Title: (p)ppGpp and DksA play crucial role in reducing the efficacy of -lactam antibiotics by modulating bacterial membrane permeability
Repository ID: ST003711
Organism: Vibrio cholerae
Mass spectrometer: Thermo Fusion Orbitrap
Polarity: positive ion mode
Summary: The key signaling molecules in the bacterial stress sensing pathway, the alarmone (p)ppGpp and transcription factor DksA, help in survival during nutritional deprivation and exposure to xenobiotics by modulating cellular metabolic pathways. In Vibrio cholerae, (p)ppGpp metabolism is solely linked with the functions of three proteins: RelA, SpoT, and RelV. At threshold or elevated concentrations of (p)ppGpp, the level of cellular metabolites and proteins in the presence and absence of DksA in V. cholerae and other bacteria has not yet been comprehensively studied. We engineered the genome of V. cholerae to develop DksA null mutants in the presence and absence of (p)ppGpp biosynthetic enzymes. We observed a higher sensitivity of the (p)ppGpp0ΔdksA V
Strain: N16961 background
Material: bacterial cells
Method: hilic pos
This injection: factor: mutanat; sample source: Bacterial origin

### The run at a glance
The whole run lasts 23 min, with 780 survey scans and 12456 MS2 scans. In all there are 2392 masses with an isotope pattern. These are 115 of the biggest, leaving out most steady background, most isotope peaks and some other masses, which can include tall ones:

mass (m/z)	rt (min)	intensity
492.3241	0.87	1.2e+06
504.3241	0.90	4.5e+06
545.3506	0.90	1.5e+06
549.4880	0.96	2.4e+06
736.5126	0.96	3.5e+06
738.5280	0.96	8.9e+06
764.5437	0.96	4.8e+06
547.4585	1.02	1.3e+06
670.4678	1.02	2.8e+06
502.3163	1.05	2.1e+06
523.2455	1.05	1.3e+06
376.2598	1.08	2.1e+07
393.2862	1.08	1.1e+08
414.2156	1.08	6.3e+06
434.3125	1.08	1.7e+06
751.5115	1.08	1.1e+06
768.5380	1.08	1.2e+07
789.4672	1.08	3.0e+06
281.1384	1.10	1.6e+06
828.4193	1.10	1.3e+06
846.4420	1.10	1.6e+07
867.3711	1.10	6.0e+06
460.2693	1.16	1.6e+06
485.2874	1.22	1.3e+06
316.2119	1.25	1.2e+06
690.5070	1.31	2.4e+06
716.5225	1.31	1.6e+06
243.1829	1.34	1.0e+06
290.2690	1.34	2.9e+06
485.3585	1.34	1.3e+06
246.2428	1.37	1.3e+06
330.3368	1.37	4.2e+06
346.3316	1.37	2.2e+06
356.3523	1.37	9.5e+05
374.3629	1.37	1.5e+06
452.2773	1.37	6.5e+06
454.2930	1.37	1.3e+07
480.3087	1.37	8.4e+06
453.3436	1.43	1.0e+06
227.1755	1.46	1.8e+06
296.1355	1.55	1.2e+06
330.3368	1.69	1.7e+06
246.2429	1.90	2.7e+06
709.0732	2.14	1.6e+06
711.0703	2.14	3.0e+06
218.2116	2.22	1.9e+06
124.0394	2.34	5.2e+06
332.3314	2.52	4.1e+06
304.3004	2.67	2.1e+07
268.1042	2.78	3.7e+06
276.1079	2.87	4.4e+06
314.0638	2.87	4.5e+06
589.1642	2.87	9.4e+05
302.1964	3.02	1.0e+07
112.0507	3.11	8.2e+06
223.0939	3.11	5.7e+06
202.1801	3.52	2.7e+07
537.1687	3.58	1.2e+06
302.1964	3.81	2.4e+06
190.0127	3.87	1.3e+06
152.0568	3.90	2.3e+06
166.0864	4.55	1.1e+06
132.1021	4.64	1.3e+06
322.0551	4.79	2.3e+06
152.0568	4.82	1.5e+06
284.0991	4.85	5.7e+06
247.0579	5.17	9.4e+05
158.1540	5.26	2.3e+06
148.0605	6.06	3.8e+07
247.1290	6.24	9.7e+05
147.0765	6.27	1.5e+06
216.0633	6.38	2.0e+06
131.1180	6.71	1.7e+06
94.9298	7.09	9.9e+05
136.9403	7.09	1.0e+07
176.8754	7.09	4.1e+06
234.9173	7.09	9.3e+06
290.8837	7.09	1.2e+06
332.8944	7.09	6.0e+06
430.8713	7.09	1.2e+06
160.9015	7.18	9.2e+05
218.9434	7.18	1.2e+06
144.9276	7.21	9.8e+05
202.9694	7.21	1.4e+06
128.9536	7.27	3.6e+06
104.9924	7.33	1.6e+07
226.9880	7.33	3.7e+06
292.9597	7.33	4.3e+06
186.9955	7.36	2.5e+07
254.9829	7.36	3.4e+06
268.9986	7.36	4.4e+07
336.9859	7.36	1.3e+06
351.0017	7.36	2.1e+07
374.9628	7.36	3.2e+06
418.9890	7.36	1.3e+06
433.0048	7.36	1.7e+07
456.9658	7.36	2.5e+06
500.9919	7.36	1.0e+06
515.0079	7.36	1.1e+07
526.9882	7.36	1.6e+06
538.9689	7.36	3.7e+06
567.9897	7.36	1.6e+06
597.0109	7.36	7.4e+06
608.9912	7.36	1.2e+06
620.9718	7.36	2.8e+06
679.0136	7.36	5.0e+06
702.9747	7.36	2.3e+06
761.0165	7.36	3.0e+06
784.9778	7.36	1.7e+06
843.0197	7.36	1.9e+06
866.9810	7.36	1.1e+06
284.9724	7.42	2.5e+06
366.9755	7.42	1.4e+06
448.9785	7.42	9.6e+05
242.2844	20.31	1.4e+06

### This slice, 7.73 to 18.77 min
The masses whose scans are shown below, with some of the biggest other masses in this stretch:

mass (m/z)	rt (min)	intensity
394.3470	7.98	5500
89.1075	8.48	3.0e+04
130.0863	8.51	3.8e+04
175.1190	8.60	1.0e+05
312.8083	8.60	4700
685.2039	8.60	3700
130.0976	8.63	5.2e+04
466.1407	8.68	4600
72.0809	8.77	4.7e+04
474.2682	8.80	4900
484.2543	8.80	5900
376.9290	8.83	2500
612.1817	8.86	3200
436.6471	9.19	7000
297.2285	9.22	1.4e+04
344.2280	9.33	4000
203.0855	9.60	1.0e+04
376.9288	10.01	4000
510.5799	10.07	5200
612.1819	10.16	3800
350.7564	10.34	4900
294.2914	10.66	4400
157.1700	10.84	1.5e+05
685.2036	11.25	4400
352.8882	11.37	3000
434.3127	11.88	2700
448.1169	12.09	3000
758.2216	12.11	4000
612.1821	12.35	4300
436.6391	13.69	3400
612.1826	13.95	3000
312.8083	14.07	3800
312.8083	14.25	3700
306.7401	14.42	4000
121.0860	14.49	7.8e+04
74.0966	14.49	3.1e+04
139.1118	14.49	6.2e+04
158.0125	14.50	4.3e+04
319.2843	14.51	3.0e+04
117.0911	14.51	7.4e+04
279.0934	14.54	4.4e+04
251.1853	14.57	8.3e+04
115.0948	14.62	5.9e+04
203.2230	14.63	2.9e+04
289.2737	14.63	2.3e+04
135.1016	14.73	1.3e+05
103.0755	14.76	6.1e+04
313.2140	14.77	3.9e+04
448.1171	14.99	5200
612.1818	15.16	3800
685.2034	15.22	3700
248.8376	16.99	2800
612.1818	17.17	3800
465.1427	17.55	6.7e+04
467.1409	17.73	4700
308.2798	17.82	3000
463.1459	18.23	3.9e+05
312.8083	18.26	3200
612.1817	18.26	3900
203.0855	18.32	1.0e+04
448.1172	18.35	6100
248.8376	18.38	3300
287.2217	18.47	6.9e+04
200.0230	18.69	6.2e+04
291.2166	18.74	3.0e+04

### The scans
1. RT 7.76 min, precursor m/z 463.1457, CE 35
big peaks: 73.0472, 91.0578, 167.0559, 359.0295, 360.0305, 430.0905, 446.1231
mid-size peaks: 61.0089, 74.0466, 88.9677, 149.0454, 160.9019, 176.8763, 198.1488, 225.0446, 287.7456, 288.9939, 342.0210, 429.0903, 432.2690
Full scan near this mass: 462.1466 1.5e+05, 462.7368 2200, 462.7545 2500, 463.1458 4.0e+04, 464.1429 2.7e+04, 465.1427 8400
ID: Likely siloxane background ion. Confidence 0.95.

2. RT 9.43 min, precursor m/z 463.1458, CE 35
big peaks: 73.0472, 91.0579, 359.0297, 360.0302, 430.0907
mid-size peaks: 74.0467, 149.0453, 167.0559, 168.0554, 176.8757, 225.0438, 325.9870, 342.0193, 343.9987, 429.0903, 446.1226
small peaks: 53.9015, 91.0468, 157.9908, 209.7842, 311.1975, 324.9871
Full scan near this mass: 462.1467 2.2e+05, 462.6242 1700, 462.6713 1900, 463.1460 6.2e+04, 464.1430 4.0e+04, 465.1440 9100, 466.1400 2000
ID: Likely siloxane background ion. Confidence 0.95.

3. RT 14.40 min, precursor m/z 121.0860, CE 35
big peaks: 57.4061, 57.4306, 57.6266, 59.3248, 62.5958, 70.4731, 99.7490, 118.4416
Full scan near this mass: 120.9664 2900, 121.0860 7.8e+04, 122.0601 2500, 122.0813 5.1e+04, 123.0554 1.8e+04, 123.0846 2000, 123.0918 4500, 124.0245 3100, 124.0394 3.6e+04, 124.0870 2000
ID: Composition C5H13O3+; not identified further. This scan alone may not settle the call. Much of the strong signal is not assigned to this ion.

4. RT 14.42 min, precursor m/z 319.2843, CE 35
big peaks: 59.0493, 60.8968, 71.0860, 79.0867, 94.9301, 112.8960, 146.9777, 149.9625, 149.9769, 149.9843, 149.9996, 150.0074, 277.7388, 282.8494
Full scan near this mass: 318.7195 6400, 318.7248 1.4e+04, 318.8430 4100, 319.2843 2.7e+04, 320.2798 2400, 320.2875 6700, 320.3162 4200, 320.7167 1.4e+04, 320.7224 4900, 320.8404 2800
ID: Ion formula probably C18H39O4+. This ion alone may not settle the call. Much of the strong signal is not assigned to this ion.

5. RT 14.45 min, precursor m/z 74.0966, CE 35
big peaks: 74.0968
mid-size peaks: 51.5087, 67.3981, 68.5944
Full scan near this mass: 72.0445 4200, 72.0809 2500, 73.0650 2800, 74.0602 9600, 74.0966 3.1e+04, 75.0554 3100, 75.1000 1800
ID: Ion formula probably C4H12N+. This scan alone may not settle the call.

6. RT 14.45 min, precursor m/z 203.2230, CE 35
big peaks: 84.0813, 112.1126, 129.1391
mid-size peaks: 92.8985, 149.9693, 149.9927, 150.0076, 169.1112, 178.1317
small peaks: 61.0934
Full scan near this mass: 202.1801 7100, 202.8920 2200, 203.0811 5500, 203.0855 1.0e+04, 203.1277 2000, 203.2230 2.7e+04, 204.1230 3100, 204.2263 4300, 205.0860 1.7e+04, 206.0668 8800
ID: Composition C10H27N4+; not identified further. This scan alone may not settle the call. Much of the strong signal is not assigned to this ion.

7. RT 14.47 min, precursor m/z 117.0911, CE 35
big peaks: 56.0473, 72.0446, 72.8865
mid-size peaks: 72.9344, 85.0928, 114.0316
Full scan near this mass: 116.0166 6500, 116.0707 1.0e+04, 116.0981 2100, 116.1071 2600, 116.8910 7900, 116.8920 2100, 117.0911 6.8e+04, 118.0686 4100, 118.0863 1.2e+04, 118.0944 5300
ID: Likely formula C6H12O2 ([M+H]+, ion C6H13O2+). Much of the strong signal is not assigned to this ion.

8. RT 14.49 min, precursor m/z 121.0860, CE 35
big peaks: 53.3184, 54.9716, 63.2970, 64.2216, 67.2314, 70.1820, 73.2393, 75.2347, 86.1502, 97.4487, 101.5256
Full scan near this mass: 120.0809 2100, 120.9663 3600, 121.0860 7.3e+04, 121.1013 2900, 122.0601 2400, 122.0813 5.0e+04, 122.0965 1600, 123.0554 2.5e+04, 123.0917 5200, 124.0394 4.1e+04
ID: Ion formula probably C5H13O3+. This scan alone may not settle the call. Much of the strong signal is not assigned to this ion.

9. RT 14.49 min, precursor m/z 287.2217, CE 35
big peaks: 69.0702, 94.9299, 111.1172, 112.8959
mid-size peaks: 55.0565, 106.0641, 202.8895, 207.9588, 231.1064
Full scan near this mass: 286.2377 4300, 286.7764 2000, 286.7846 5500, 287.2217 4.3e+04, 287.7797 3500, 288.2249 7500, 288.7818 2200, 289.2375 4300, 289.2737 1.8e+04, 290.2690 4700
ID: Composition C16H31O4+; not identified further. This scan alone may not settle the call. Much of the strong signal is not assigned to this ion.

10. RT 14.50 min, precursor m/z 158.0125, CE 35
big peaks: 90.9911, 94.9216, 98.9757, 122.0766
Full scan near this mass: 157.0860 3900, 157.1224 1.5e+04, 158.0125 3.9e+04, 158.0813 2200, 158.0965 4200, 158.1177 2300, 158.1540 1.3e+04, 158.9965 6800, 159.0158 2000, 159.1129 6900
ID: Likely inorganic or metal-containing ion. This scan alone may not settle the call. Confidence 0.78.

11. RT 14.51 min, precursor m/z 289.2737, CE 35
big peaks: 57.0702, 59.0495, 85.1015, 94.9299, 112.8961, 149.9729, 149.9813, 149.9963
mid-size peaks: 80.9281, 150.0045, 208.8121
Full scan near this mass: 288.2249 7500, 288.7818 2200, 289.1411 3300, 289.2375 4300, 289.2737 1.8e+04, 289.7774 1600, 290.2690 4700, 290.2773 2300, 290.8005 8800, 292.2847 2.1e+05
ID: Ion formula probably C17H37O3+. This scan alone may not settle the call. Much of the strong signal is not assigned to this ion.

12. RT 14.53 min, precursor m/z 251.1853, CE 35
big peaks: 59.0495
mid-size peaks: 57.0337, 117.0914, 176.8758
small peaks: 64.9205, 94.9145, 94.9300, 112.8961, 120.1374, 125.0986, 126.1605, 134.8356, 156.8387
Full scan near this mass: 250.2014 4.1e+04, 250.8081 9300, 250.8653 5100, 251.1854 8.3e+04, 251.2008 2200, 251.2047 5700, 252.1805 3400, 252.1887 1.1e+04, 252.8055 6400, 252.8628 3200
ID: Likely formula C12H26O5 ([M+H]+, ion C12H27O5+). Confidence 0.93. Class: Organooxygen compounds. This scan alone may not settle the call.
Assigned peaks: 57.0337: C3H5O+; 59.0495: C3H7O+; 117.0914: C6H13O2+
Possible structures for C12H26O5 [M+H]+ (probability): Tetrapropylene glycol, CC(O)COC(C)COC(C)COC(C)CO: 0.48; CC(O)COCC(C)OC(C)COCC(C)O: 0.06; 1-[2-[2-(2-hydroxypropoxy)propoxy]propoxy]propan-2-ol, CC(O)COCC(C)OCC(C)OCC(C)O: 0.05; 3-[3-[3-(3-hydroxypropoxy)propoxy]propoxy]propan-1-ol, OCCCOCCCOCCCOCCCO: 0.03; none of these: 0.38

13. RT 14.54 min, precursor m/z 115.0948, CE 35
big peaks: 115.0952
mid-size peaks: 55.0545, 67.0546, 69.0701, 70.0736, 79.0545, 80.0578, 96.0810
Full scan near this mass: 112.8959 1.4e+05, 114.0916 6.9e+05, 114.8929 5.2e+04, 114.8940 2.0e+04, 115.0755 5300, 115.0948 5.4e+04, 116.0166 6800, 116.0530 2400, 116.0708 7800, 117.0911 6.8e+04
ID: Composition C6H12NO+; not identified further. The selected precursor is its M+1 isotope peak. Confidence 0.98. The spectrum may be mixed.

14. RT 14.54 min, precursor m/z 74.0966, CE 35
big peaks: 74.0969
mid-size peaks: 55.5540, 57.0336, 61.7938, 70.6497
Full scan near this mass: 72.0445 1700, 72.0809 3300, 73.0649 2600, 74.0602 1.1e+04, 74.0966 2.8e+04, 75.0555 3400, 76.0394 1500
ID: Ion formula probably C4H12N+. This scan alone may not settle the call.

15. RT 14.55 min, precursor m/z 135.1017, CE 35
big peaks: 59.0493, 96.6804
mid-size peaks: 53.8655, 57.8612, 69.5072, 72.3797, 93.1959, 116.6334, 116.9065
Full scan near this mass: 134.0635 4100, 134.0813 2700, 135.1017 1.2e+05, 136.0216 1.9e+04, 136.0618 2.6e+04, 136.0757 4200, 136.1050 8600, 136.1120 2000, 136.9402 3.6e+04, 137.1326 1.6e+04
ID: Composition C6H15O3+; not identified further. This scan alone may not settle the call. Much of the strong signal is not assigned to this ion.

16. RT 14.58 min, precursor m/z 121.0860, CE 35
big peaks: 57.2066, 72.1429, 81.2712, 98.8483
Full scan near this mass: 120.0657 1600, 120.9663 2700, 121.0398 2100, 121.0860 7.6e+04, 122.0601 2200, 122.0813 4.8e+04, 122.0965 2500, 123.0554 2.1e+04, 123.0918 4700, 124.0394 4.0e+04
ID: Ion formula probably C5H13O3+. This scan alone may not settle the call. Much of the strong signal is not assigned to this ion.

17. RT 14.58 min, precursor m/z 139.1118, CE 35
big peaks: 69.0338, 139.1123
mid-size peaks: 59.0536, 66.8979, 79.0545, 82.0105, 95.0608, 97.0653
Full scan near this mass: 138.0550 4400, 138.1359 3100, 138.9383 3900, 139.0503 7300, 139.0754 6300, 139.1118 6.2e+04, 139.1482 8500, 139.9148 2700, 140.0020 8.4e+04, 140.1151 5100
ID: Likely formula C9H14O ([M+H]+, ion C9H15O+). Confidence 0.82. Class: Organooxygen compounds.
Assigned peaks: 69.0338: C4H5O+ (loss of C5H10); 79.0545: C6H7+ (loss of C3H8O); 97.0653: C6H9O+ (loss of C3H6); 139.1123: precursor
Possible structures for C9H14O [M+H]+ (probability): Isophorone, CC1=CC(=O)CC(C)(C)C1: 0.15; nona-2,8-dien-4-one, C=CCCCC(=O)C=CC: 0.11; 6-methylocta-2,5-dien-4-one, CC=CC(=O)C=C(C)CC: 0.03; none of these: 0.71

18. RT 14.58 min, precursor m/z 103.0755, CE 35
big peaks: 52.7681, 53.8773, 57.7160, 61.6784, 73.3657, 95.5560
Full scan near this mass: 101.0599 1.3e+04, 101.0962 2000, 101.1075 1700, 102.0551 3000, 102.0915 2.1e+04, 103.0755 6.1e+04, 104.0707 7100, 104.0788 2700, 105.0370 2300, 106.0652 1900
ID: Composition C5H11O2+; not identified further. This scan alone may not settle the call. Much of the strong signal is not assigned to this ion.

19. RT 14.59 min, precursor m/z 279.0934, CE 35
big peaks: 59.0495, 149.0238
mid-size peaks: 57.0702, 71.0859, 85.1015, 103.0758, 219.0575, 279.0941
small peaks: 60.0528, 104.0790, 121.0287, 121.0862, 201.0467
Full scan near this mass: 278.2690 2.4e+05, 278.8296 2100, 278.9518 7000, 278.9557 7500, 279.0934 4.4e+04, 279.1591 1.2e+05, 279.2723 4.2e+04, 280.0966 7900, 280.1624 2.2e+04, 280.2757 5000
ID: Ion formula probably C18H16OP+. Much of the strong signal is not assigned to this ion. The spectrum may be mixed.

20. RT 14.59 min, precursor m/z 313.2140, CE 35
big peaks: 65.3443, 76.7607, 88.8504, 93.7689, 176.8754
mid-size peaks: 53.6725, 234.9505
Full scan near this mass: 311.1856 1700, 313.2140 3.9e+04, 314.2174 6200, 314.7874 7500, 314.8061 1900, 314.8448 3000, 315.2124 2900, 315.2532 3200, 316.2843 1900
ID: Composition C16H34KO3+; not identified further. This ion alone may not settle the call. Much of the strong signal is not assigned to this ion.

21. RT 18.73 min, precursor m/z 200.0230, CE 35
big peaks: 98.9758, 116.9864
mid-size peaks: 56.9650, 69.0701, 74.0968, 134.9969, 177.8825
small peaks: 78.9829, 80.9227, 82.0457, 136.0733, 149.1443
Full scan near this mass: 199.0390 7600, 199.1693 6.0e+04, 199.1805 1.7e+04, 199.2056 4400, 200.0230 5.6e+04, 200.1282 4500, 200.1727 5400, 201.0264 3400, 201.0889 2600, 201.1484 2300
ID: Likely inorganic or metal-containing ion. Confidence 0.80.

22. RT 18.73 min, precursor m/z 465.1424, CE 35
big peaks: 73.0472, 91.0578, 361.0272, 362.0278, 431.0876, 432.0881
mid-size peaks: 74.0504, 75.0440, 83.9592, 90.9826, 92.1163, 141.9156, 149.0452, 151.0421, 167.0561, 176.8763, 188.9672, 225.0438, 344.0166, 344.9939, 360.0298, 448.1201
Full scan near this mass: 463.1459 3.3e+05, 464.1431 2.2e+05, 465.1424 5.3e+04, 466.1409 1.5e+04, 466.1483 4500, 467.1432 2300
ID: Likely metal adduct ion. Confidence 0.81.

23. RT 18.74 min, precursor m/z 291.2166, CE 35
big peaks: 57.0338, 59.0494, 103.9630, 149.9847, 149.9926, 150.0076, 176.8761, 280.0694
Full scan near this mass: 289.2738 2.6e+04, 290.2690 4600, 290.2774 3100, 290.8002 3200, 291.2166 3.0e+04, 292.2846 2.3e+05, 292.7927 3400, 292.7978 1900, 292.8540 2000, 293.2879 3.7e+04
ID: Ion formula probably C15H31O5+. This scan alone may not settle the call. Much of the strong signal is not assigned to this ion.

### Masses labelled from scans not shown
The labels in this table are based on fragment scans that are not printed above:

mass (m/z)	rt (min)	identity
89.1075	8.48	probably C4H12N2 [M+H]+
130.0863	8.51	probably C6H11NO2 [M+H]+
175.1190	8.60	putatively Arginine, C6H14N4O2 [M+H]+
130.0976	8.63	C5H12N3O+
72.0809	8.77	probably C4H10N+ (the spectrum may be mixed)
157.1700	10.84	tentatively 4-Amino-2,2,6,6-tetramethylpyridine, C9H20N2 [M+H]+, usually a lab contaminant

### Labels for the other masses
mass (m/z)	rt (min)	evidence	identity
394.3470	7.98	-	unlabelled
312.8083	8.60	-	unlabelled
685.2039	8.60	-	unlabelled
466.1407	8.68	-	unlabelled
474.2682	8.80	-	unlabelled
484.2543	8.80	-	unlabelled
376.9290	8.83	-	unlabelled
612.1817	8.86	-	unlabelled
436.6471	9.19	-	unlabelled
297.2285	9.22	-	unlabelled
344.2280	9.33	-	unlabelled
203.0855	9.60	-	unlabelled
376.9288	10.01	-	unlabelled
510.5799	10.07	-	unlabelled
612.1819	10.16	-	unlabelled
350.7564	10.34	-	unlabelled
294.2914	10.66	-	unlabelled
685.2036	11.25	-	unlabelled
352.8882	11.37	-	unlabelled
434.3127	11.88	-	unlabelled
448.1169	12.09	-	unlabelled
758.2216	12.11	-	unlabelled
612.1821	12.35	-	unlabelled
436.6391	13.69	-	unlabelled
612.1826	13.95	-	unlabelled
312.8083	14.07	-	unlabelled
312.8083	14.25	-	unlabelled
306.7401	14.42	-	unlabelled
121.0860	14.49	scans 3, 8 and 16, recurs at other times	probably C5H13O3+ (the spectrum may be mixed) (perhaps background, or a peak's tail)
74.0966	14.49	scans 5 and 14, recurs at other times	tentatively C4H12N+ (perhaps background, or a peak's tail)
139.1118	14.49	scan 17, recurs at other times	probably C9H14O [M+H]+ (perhaps background, or a peak's tail)
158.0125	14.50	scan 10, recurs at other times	probably an inorganic or metal-containing ion (perhaps background, or a peak's tail)
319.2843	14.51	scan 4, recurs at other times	tentatively C18H39O4+ (the spectrum may be mixed) (perhaps background, or a peak's tail)
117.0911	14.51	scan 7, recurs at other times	probably C6H12O2 [M+H]+ (the spectrum may be mixed) (perhaps background, or a peak's tail)
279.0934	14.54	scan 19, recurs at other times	tentatively C18H16OP+ (the spectrum may be mixed) (perhaps background, or a peak's tail)
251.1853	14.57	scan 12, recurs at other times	probably C12H26O5 [M+H]+ (perhaps background, or a peak's tail)
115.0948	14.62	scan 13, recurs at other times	perhaps an isotope peak of C6H12NO+ (perhaps background, or a peak's tail)
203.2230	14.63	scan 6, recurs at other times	probably C10H27N4+ (the spectrum may be mixed) (perhaps background, or a peak's tail)
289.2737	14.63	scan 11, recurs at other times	tentatively C17H37O3+ (the spectrum may be mixed) (perhaps background, or a peak's tail)
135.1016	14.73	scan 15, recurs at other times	probably C6H15O3+ (the spectrum may be mixed) (perhaps background, or a peak's tail)
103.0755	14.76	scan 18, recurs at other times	probably C5H11O2+ (the spectrum may be mixed) (perhaps background, or a peak's tail)
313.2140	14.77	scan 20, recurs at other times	probably C16H34KO3+ (the spectrum may be mixed) (perhaps background, or a peak's tail)
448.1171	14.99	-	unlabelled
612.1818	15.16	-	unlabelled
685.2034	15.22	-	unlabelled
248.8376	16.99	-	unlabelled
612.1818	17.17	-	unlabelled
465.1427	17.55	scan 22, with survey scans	probably an isotope peak of 462.1469
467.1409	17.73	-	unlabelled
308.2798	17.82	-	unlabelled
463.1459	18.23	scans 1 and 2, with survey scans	probably an isotope peak of 462.1469
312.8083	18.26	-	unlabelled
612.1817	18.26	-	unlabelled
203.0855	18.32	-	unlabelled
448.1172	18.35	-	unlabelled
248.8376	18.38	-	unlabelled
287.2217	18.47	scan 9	probably C16H31O4+ (the spectrum may be mixed)
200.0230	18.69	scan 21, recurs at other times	probably an inorganic or metal-containing ion (perhaps background, or a peak's tail)
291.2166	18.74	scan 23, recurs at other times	tentatively C15H31O5+ (the spectrum may be mixed) (perhaps background, or a peak's tail)